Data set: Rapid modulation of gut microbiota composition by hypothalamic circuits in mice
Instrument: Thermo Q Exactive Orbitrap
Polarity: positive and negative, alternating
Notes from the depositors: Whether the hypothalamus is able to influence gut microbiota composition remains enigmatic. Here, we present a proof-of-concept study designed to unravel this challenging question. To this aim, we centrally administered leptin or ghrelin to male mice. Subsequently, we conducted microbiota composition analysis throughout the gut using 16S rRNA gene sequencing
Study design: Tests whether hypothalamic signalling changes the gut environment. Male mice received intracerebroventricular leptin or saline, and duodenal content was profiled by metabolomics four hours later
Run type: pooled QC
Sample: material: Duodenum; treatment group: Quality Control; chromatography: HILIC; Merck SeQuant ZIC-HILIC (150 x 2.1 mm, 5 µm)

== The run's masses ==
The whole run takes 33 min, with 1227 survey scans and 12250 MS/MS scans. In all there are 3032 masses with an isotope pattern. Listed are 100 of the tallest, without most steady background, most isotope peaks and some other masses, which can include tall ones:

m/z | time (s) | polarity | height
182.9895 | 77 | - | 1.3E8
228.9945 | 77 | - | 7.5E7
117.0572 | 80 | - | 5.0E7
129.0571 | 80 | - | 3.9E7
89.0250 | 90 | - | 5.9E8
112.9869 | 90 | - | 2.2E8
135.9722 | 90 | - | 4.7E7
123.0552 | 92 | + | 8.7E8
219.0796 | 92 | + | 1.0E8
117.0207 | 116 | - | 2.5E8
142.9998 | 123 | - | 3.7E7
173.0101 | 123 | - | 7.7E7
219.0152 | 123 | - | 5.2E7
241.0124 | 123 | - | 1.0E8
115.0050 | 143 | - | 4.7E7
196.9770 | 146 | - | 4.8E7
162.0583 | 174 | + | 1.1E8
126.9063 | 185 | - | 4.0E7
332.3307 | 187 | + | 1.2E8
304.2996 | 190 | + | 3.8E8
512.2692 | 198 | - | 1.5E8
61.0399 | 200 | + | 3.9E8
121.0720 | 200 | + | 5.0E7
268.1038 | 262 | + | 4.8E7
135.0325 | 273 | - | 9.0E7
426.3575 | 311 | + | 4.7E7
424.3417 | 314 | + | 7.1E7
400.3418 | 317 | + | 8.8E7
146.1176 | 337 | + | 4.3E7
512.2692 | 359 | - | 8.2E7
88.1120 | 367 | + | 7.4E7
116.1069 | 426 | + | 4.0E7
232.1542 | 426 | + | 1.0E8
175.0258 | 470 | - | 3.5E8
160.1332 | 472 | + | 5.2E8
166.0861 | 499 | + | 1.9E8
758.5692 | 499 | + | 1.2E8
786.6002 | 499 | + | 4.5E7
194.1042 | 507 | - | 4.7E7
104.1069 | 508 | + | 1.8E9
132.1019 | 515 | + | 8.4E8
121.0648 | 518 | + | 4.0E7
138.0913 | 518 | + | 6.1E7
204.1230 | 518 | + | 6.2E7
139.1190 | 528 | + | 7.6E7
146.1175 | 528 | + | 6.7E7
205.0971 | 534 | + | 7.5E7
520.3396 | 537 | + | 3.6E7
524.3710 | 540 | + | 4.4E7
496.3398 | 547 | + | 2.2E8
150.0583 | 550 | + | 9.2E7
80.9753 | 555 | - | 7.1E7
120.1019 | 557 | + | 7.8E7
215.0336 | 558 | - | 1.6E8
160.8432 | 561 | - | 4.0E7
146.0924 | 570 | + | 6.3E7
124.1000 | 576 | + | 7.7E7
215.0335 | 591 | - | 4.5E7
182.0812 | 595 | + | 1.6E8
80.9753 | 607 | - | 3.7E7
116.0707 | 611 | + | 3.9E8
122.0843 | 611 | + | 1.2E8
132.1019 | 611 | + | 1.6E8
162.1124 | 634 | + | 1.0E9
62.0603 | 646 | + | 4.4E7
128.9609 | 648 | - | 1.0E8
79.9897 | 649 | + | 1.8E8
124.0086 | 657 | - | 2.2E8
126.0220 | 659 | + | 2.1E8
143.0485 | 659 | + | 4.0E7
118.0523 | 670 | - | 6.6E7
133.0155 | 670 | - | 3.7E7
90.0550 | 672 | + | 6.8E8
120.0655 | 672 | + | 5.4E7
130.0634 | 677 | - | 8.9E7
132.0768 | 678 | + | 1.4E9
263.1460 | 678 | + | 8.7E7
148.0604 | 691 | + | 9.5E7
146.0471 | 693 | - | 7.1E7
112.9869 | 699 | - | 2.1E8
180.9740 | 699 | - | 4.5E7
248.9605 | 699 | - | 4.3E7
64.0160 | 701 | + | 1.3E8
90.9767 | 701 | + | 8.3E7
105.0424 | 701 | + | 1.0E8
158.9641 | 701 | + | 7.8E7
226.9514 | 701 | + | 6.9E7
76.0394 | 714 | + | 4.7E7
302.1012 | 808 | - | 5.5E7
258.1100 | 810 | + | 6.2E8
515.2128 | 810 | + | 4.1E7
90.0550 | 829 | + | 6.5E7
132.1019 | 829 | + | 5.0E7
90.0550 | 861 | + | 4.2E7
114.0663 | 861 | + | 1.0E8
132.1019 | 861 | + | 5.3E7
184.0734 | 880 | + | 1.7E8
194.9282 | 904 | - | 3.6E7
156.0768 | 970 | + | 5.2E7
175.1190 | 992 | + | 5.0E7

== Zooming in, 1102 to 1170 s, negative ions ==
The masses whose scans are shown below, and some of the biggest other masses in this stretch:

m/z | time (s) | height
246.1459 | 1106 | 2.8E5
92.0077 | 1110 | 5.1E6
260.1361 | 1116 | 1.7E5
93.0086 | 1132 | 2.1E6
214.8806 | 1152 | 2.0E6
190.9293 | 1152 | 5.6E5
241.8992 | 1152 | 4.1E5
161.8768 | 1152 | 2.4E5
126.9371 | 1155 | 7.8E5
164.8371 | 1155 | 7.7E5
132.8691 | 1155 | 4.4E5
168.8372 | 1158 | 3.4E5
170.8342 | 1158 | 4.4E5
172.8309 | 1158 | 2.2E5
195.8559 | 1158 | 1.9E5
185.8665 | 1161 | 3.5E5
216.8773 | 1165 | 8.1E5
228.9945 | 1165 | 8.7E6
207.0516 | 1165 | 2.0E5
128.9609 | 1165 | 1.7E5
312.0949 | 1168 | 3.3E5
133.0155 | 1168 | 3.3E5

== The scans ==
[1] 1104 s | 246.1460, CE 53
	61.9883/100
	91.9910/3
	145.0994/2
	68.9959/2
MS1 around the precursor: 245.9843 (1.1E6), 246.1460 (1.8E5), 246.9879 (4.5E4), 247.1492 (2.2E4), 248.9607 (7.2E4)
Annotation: The ion is C10H20N3O4-. Confidence 0.95.

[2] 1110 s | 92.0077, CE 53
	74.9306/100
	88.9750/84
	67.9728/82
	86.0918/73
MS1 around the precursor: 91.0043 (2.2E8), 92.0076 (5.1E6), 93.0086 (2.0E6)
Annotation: Likely inorganic or metal-containing ion. Confidence 0.65.

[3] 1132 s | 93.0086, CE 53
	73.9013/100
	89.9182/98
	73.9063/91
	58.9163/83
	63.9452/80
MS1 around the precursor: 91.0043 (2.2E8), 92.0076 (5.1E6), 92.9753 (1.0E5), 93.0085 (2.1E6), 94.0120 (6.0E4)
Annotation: Likely inorganic or metal-containing ion. Confidence 0.65.

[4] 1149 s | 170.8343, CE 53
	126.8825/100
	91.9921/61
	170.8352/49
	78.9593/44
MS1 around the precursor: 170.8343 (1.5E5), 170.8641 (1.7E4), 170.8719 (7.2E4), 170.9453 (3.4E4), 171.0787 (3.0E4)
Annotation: Likely inorganic or metal-containing ion. Confidence 0.80. The spectrum may be mixed.

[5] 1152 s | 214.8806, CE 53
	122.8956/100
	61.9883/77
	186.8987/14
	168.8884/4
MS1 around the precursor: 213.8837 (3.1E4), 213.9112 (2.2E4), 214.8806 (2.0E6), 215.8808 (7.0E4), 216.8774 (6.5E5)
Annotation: Likely inorganic or metal-containing ion. Confidence 0.80.

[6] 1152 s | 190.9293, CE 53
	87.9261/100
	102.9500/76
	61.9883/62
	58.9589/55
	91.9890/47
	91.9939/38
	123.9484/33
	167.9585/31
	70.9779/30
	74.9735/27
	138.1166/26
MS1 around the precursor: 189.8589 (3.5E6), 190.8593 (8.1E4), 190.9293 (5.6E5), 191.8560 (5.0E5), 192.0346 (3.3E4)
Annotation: Likely inorganic or metal-containing ion. Confidence 0.80.

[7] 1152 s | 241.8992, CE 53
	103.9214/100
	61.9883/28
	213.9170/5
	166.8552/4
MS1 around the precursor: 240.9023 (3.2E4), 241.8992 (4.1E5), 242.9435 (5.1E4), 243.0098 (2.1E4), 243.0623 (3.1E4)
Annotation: Likely inorganic or metal-containing ion. Confidence 0.80.

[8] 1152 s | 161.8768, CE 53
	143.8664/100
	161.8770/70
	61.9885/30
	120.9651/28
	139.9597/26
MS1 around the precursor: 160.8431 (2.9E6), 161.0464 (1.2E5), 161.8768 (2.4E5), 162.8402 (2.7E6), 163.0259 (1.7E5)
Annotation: Likely inorganic or metal-containing ion. Confidence 0.65.

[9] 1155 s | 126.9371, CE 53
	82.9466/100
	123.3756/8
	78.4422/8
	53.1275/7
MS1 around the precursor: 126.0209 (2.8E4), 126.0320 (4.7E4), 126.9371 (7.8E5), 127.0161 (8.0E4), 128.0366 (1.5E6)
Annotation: Likely inorganic or metal-containing ion. A better scan would help confirm this. Confidence 0.65.

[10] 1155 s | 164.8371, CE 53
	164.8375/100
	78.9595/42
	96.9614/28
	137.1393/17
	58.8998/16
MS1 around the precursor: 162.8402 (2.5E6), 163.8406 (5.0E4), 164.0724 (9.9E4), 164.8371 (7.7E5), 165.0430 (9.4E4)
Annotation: Likely inorganic or metal-containing ion. Confidence 0.65.

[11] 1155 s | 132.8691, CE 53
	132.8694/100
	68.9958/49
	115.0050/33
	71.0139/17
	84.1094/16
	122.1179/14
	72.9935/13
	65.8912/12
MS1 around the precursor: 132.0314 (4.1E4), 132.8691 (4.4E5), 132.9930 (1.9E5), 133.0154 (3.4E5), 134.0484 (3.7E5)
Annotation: Formula: undetermined. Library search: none. The spectrum may be mixed.

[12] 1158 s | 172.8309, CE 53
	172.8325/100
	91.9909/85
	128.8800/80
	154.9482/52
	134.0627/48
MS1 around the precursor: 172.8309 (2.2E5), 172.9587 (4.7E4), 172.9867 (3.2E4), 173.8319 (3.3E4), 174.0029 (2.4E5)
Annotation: Likely inorganic or metal-containing ion. A better scan would help confirm this. Confidence 0.78.

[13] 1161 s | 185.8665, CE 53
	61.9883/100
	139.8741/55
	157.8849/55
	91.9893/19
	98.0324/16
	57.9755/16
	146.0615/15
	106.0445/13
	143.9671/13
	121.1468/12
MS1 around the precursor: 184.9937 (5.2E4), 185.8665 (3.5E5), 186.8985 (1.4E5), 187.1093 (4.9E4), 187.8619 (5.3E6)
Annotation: Likely inorganic or metal-containing ion. A better scan would help confirm this. Confidence 0.78.

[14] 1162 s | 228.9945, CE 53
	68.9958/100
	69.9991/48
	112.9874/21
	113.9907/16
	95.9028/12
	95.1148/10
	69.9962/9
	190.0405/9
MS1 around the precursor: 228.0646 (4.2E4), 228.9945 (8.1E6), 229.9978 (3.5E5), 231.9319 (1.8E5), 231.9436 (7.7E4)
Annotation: Ion formula probably C4H3F6O4-. A better scan would help confirm this. Confidence 0.81.
Peaks: 68.9958 CF3-

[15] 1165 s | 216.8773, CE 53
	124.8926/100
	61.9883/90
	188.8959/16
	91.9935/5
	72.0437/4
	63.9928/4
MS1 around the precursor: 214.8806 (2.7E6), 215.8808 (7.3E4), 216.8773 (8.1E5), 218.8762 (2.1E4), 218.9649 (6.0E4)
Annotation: Likely inorganic or metal-containing ion. Confidence 0.80.

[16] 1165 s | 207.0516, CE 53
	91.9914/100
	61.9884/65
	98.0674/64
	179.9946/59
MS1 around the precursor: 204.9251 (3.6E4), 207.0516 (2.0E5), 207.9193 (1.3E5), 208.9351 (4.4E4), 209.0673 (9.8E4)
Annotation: Ion formula probably C7H11O7-. A better scan would help confirm this. Much of the strong signal is not assigned to this ion.

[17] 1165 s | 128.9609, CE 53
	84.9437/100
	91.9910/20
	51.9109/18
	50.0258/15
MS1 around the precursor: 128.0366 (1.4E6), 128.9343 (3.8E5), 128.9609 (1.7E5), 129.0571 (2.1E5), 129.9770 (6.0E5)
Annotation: Likely inorganic or metal-containing ion. Confidence 0.65. The spectrum may be mixed.

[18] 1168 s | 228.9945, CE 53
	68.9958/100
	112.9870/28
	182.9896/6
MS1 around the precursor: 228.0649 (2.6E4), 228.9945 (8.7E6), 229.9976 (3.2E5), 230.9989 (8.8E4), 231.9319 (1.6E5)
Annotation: Ion formula probably C4H3F6O4-. Confidence 0.84.
Peaks: 68.9958 CF3-; 182.9896 C3HF6O2- (CH2O2 lost)

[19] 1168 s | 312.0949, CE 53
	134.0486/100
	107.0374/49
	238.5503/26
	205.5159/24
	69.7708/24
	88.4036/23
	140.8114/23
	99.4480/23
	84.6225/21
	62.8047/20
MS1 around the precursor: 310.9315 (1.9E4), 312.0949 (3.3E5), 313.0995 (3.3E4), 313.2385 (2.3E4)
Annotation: [M+HCOO]- of C10H13N5O4; probably Adenosine, Nc1ncnc2c1ncn2C1OC(CO)C(O)C1O or a near isomer. Much of the strong signal is not assigned to this ion.

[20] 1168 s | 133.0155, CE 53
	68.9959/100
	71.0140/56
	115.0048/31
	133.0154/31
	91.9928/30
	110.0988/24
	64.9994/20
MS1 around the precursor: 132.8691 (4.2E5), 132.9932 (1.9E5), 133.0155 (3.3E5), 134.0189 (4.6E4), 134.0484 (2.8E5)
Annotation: Precursor loses H2O to 115.0048. Small ions: 71.0140 C3H3O2-. Formula: undetermined. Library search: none. The spectrum may be mixed.

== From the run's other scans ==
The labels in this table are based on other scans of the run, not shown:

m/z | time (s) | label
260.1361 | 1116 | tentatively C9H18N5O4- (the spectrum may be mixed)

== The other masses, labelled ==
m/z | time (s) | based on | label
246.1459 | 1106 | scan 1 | C10H20N3O4-
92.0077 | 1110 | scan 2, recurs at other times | probably an inorganic or metal-containing ion (perhaps background, or a peak's tail)
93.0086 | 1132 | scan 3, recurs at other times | probably an inorganic or metal-containing ion (perhaps background, or a peak's tail)
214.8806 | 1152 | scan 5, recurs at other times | probably an inorganic or metal-containing ion (perhaps background, or a peak's tail)
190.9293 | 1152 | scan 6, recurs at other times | probably an inorganic or metal-containing ion (perhaps background, or a peak's tail)
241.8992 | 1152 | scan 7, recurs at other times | probably an inorganic or metal-containing ion (perhaps background, or a peak's tail)
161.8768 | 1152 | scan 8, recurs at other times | probably an inorganic or metal-containing ion (perhaps background, or a peak's tail)
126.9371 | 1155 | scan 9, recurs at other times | probably an inorganic or metal-containing ion (perhaps background, or a peak's tail)
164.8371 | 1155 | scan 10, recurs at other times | probably an inorganic or metal-containing ion (perhaps background, or a peak's tail)
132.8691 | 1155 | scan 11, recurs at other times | unknown (perhaps background, or a peak's tail)
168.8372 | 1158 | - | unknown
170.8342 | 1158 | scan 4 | probably an inorganic or metal-containing ion
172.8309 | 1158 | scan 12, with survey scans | probably an isotope peak of 170.8342
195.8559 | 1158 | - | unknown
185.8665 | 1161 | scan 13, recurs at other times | probably an inorganic or metal-containing ion (perhaps background, or a peak's tail)
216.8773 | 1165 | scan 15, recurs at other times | probably an inorganic or metal-containing ion (perhaps background, or a peak's tail)
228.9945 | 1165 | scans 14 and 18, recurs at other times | tentatively C4H3F6O4- (perhaps background, or a peak's tail)
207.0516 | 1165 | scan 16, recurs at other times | tentatively C7H11O7- (the spectrum may be mixed) (perhaps background, or a peak's tail)
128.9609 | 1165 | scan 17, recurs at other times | probably an inorganic or metal-containing ion (perhaps background, or a peak's tail)
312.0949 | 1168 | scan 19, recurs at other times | likely Adenosine or an isomer, C10H13N5O4 [M+HCOO]- (the spectrum may be mixed) (perhaps background, or a peak's tail)
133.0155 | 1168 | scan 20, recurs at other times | unknown (perhaps background, or a peak's tail)